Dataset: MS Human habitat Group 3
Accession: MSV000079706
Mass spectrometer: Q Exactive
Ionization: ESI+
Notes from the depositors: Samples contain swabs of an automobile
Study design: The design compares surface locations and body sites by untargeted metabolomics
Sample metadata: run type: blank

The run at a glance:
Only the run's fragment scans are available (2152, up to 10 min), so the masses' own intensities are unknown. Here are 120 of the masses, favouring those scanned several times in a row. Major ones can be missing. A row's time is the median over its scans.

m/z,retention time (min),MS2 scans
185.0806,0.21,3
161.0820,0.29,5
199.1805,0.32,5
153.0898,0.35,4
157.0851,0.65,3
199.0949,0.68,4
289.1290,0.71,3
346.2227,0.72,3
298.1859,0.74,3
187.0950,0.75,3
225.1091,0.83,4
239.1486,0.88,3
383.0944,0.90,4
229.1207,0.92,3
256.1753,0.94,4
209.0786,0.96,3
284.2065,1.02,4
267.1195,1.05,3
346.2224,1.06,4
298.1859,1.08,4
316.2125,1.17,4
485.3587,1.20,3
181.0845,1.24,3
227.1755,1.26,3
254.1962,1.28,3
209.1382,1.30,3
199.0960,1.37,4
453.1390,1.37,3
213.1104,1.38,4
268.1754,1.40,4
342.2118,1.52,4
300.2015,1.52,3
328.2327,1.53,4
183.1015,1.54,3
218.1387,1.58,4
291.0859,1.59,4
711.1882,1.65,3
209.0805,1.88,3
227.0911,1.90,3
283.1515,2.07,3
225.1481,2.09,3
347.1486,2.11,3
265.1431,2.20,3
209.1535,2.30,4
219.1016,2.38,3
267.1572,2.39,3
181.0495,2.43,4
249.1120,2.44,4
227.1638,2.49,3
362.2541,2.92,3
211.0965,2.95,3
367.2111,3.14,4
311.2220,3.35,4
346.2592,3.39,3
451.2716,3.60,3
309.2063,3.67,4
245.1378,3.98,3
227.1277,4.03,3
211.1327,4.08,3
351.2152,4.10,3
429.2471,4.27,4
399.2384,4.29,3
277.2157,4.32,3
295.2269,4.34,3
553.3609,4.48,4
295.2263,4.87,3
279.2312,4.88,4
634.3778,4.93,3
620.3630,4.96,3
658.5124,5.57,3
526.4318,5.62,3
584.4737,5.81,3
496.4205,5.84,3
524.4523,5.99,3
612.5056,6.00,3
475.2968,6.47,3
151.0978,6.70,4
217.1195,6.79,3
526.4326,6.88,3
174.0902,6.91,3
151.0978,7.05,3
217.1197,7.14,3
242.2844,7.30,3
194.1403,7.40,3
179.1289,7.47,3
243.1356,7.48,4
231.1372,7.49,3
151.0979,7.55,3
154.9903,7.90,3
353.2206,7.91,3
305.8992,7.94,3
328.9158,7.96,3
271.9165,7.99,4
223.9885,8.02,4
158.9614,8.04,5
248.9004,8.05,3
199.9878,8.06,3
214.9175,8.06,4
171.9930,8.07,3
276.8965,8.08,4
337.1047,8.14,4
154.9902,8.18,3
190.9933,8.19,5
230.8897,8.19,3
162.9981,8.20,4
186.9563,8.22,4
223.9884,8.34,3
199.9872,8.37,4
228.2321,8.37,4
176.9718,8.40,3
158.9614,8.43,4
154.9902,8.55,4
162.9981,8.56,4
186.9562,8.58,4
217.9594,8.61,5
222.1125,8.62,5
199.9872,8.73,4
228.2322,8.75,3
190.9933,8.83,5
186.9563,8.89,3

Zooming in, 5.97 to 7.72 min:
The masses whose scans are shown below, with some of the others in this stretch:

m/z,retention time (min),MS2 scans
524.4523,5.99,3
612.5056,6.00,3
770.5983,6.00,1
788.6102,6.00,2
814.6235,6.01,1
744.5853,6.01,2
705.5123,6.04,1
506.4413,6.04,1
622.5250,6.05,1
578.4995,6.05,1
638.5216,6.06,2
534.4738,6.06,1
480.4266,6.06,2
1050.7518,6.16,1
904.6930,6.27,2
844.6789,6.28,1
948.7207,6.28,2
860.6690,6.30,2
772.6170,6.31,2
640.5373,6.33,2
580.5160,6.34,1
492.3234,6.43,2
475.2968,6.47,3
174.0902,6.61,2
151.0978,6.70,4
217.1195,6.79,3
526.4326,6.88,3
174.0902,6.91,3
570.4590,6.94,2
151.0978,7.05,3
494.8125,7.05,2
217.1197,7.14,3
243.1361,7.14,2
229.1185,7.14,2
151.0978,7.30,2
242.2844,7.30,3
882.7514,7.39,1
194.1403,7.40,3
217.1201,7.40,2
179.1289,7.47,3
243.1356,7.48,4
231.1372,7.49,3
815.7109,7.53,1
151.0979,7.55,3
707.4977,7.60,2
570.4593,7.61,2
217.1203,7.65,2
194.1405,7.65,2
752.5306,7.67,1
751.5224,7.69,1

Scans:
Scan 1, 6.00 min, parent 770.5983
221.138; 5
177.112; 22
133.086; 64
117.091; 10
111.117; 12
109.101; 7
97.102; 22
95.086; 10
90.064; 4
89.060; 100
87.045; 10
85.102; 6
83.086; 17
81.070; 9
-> Likely formula C40H80O12 ([M+NH4]+, ion C40H84NO12+). Estimated probability 0.98. Likely class: Organooxygen compounds.
Structure candidates for C40H80O12 [M+NH4]+, most likely first:
- CCCCCCCCC=CCCCCCCCCOCCOCCOCCOCCOCCOCCOCCOCCOCCOCCOCCO (in silico) (20%)
- none of these (80%)
Peak formulas, by exact mass:
- 221.138 C10H21O5+
- 177.112 C8H17O4+
- 117.091 C6H13O2+
- 111.117 C8H15+
- 109.101 C8H13+
- 97.102 C7H13+
- 95.086 C7H11+
- 89.060 C4H9O2+
- 87.045 C4H7O2+
- 85.102 C6H13+
- 83.086 C6H11+
- 81.070 C6H9+

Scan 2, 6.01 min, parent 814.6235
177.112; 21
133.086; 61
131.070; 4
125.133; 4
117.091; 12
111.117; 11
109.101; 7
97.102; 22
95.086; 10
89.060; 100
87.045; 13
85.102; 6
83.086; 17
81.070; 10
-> Likely formula C42H84O13 ([M+NH4]+, ion C42H88NO13+). Estimated probability 0.96. Likely class: Organooxygen compounds.
Structure candidates for C42H84O13 [M+NH4]+, most likely first:
- CCCCCCCCC=CCCCCCCCCOCCOCCOCCOCCOCCOCCOCCOCCOCCOCCOCCOCCO (in silico) (14%)
- none of these (86%)
Peak formulas, by exact mass:
- 177.112 C8H17O4+
- 131.070 C6H11O3+
- 125.133 C9H17+
- 117.091 C6H13O2+
- 111.117 C8H15+
- 109.101 C8H13+
- 97.102 C7H13+
- 95.086 C7H11+
- 89.060 C4H9O2+
- 87.045 C4H7O2+
- 85.102 C6H13+
- 83.086 C6H11+
- 81.070 C6H9+

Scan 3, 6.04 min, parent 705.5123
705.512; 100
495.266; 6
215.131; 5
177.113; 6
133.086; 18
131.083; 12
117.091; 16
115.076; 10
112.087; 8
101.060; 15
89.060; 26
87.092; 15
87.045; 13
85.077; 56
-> Likely formula C36H74O11 ([M+Na]+, ion C36H74NaO11+). Estimated probability 0.90. Likely class: Organooxygen compounds. This ion alone may not settle the call.
Peak formulas, by exact mass:
- 705.512 precursor
- 177.113 C8H17O4+
- 117.091 C6H13O2+
- 115.076 C6H11O2+
- 101.060 C5H9O2+
- 89.060 C4H9O2+
- 87.045 C4H7O2+

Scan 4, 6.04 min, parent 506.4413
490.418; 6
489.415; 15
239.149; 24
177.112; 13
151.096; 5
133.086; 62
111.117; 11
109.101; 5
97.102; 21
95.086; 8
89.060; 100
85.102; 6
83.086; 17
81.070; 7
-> Likely formula C28H56O6 ([M+NH4]+, ion C28H60NO6+). Estimated probability 0.98.
Structure candidates for C28H56O6 [M+NH4]+, most likely first:
- CCCCCCCCC=CCCCCCCCCOCCOCCOCCOCCOCCO (49%)
- none of these (51%)
Peak formulas, by exact mass:
- 489.415 C28H57O6+ (NH3 lost)
- 239.149 C10H23O6+
- 151.096 C6H15O4+
- 111.117 C8H15+
- 109.101 C8H13+
- 97.102 C7H13+
- 95.086 C7H11+
- 85.102 C6H13+
- 83.086 C6H11+
- 81.070 C6H9+

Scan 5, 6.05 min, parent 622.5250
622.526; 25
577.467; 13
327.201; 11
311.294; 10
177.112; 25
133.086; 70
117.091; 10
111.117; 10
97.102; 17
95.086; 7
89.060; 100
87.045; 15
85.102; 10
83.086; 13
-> Tentative composition C34H72NO8+. Estimated probability 0.83.
Peak formulas, by exact mass:
- 622.526 precursor
- 577.467 C32H65O8+ (C2H7N lost)
- 327.201 C14H31O8+
- 311.294 C20H39O2+
- 117.091 C6H13O2+
- 111.117 C8H15+
- 97.102 C7H13+
- 95.086 C7H11+
- 87.045 C4H7O2+
- 85.102 C6H13+
- 83.086 C6H11+

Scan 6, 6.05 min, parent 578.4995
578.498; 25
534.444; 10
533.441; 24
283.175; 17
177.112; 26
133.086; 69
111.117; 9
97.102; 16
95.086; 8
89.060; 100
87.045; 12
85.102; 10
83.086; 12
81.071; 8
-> Tentative composition C32H68NO7+. This ion alone may not settle the call. Estimated probability 0.71.
Peak formulas, by exact mass:
- 578.498 precursor
- 533.441 C30H61O7+ (C2H7N lost)
- 283.175 C12H27O7+
- 111.117 C8H15+
- 97.102 C7H13+
- 95.086 C7H11+
- 87.045 C4H7O2+
- 85.102 C6H13+
- 83.086 C6H11+
- 81.071 C6H9+

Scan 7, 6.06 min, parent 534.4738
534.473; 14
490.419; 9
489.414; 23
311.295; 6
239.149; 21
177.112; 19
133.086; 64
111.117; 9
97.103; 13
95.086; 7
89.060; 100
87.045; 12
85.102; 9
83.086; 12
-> Tentative composition C30H64NO6+. This ion alone may not settle the call. Estimated probability 0.64.
Peak formulas, by exact mass:
- 534.473 precursor
- 489.414 C28H57O6+ (C2H7N lost)
- 239.149 C10H23O6+
- 111.117 C8H15+
- 95.086 C7H11+
- 85.102 C6H13+
- 83.086 C6H11+

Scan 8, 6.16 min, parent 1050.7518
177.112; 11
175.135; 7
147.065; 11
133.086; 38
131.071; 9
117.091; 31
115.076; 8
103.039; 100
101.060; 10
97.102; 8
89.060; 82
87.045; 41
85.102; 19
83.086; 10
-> By mass alone: 131.071 C6H11O3+, 117.091 C6H13O2+, 115.076 C6H11O2+, 103.039 C4H7O3+, 101.060 C5H9O2+, 97.102 C7H13+, 89.060 C4H9O2+, 87.045 C4H7O2+, 85.102 C6H13+, 83.086 C6H11+.

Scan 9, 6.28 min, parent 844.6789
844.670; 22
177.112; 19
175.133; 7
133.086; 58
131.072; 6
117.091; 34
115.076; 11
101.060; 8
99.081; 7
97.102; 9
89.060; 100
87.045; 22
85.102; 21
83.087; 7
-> By mass alone: 117.091 C6H13O2+, 115.076 C6H11O2+, 101.060 C5H9O2+, 99.081 C6H11O+, 97.102 C7H13+, 89.060 C4H9O2+, 87.045 C4H7O2+, 85.102 C6H13+.

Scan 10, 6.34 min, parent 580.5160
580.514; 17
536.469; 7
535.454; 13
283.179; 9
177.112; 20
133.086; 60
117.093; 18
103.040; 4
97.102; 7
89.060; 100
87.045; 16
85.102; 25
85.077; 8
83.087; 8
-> Likely formula C32H66O7 ([M+NH4]+, ion C32H70NO7+). Estimated probability 0.81.
Structure candidates for C32H66O7 [M+NH4]+, most likely first:
- CCCCCCCCCCCCCCCCCCCCOCCOCCOCCOCCOCCOCCO (in silico) (16%)
- CCCCCCCCCCCCCCCCCCOCCOCCOCCOCCOCCOCCOCC (3%)
- none of these (81%)
Peak formulas, by exact mass:
- 580.514 precursor
- 97.102 C7H13+
- 87.045 C4H7O2+
- 85.102 C6H13+

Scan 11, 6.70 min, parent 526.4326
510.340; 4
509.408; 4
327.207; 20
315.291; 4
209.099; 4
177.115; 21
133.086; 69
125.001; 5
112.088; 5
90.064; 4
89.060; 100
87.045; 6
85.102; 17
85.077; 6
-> Tentative composition C27H60NO8+. A better scan would help confirm this. Estimated probability 0.83.

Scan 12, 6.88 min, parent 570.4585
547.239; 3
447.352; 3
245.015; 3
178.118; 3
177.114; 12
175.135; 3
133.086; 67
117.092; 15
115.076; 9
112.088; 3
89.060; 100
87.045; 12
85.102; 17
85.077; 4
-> By mass alone: 89.060 C4H9O2+, 85.102 C6H13+.

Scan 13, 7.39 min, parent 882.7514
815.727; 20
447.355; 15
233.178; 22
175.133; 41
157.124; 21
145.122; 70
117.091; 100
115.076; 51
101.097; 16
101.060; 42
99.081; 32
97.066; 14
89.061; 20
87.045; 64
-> Tentative composition C56H100NO6+. Estimated probability 0.58.
Peak formulas, by exact mass:
- 233.178 C15H23NO+•
- 175.133 C9H19O3+
- 145.122 C8H17O2+
- 117.091 C6H13O2+
- 115.076 C6H11O2+
- 101.060 C5H9O2+
- 99.081 C6H11O+
- 87.045 C4H7O2+

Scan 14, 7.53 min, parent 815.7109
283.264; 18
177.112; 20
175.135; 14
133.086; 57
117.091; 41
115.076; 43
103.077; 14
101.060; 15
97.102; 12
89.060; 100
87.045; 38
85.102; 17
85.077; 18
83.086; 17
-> Tentative composition C50H96NaO6+. This ion alone may not settle the call. Estimated probability 0.52.
Peak formulas, by exact mass:
- 283.264 C18H35O2+
- 117.091 C6H13O2+
- 115.076 C6H11O2+
- 101.060 C5H9O2+
- 87.045 C4H7O2+
- 85.102 C6H13+
- 83.086 C6H11+

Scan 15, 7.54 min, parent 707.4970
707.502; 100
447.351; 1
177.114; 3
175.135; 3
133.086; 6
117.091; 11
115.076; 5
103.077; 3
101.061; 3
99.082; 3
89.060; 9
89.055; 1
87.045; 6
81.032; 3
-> By mass alone: 117.091 C6H13O2+, 115.076 C6H11O2+, 89.060 C4H9O2+, 87.045 C4H7O2+.

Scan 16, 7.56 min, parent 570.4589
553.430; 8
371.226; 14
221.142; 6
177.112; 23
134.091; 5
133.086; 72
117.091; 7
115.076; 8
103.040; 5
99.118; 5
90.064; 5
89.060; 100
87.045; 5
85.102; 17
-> Likely formula C29H60O9 ([M+NH4]+, ion C29H64NO9+). Estimated probability 0.94. Likely class: Organooxygen compounds.
Structure candidates for C29H60O9 [M+NH4]+, most likely first:
- CCCCCCCCCCCC(C)OCCOCCOCCOCCOCCOCCOCCOCCO (26%)
- CCCCCCCCCCCCCOCCOCCOCCOCCOCCOCCOCCOCCO (14%)
- CCCCCCCCCCC(CC)OCCOCCOCCOCCOCCOCCOCCOCCO (in silico) (4%)
- CCCCCCC(CCCCCC)OCCOCCOCCOCCOCCOCCOCCOCCO (in silico) (3%)
- none of these (53%)
Peak formulas, by exact mass:
- 553.430 C29H61O9+ (NH3 lost)
- 177.112 C8H17O4+
- 117.091 C6H13O2+
- 115.076 C6H11O2+
- 89.060 C4H9O2+
- 85.102 C6H13+

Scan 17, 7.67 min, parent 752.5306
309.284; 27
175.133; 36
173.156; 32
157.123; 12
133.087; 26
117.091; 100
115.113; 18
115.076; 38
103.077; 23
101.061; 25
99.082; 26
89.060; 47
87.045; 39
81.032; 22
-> Tentative composition C42H74NO10+. Estimated probability 0.69.
Peak formulas, by exact mass:
- 175.133 C9H19O3+
- 157.123 C9H17O2+
- 117.091 C6H13O2+
- 115.113 C7H15O+
- 115.076 C6H11O2+
- 87.045 C4H7O2+

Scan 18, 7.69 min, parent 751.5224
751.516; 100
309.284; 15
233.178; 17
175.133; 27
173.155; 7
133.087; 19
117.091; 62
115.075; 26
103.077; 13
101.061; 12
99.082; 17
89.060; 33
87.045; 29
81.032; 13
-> By mass alone: 117.091 C6H13O2+, 115.075 C6H11O2+, 89.060 C4H9O2+, 87.045 C4H7O2+.

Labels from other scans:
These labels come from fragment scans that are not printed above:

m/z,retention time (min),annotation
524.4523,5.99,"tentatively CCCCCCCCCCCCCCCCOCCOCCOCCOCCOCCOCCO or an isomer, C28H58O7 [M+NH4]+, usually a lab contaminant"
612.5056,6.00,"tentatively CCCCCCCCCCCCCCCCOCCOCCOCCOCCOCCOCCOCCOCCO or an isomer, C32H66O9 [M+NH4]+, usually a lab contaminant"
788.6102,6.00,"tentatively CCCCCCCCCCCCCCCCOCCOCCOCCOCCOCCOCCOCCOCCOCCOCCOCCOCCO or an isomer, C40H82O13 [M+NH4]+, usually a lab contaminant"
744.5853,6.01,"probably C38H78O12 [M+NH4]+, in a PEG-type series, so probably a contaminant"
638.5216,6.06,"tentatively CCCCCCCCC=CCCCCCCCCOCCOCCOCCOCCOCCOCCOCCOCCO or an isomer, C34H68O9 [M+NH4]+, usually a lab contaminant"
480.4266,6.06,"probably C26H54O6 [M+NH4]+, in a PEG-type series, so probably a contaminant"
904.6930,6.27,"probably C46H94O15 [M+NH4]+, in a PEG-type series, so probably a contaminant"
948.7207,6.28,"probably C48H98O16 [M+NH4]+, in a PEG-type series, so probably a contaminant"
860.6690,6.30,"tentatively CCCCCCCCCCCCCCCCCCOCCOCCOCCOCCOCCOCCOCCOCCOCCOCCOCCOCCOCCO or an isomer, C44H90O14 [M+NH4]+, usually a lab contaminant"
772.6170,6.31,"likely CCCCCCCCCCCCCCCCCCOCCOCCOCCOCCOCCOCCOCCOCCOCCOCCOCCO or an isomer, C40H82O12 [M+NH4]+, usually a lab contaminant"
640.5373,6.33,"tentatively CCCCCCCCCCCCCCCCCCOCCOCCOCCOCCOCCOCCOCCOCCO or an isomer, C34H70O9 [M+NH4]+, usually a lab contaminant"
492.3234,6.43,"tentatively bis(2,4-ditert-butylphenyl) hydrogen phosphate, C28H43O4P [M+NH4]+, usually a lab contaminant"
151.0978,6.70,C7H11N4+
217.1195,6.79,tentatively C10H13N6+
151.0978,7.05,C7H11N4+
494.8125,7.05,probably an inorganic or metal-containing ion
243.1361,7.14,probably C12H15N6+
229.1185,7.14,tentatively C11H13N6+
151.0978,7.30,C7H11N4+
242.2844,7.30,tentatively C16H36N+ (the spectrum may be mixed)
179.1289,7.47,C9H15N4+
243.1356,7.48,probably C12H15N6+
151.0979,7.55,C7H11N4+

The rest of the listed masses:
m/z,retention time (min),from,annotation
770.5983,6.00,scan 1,"probably C40H80O12 [M+NH4]+, in a PEG-type series, so probably a contaminant"
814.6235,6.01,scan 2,"probably C42H84O13 [M+NH4]+, in a PEG-type series, so probably a contaminant"
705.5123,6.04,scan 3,probably C36H74O11 [M+Na]+
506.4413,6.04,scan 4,"probably C28H56O6 [M+NH4]+, in a PEG-type series, so probably a contaminant"
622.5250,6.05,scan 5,tentatively C34H72NO8+
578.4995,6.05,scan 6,tentatively C32H68NO7+
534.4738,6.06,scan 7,tentatively C30H64NO6+
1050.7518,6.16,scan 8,no label
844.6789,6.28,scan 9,no label
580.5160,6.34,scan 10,probably C32H66O7 [M+NH4]+
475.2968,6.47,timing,"probably [M+H]+ of the molecule that gives 492.3234 (C28H43O4P), usually a lab contaminant"
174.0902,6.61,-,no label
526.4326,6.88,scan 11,tentatively C27H60NO8+
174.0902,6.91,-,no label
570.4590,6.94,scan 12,no label
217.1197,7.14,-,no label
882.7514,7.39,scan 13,tentatively C56H100NO6+
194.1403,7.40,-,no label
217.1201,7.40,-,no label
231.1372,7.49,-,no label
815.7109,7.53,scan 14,tentatively C50H96NaO6+
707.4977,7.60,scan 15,no label
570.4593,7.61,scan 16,probably C29H60O9 [M+NH4]+
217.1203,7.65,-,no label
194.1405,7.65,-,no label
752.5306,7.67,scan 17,tentatively C42H74NO10+
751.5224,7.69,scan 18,no label

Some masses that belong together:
- At 6.43 min, 2 masses probably come from one molecule, tentatively bis(2,4-ditert-butylphenyl) hydrogen phosphate (C28H43O4P), usually a lab contaminant: 492.3234 [M+NH4]+ and 475.2968 [M+H]+.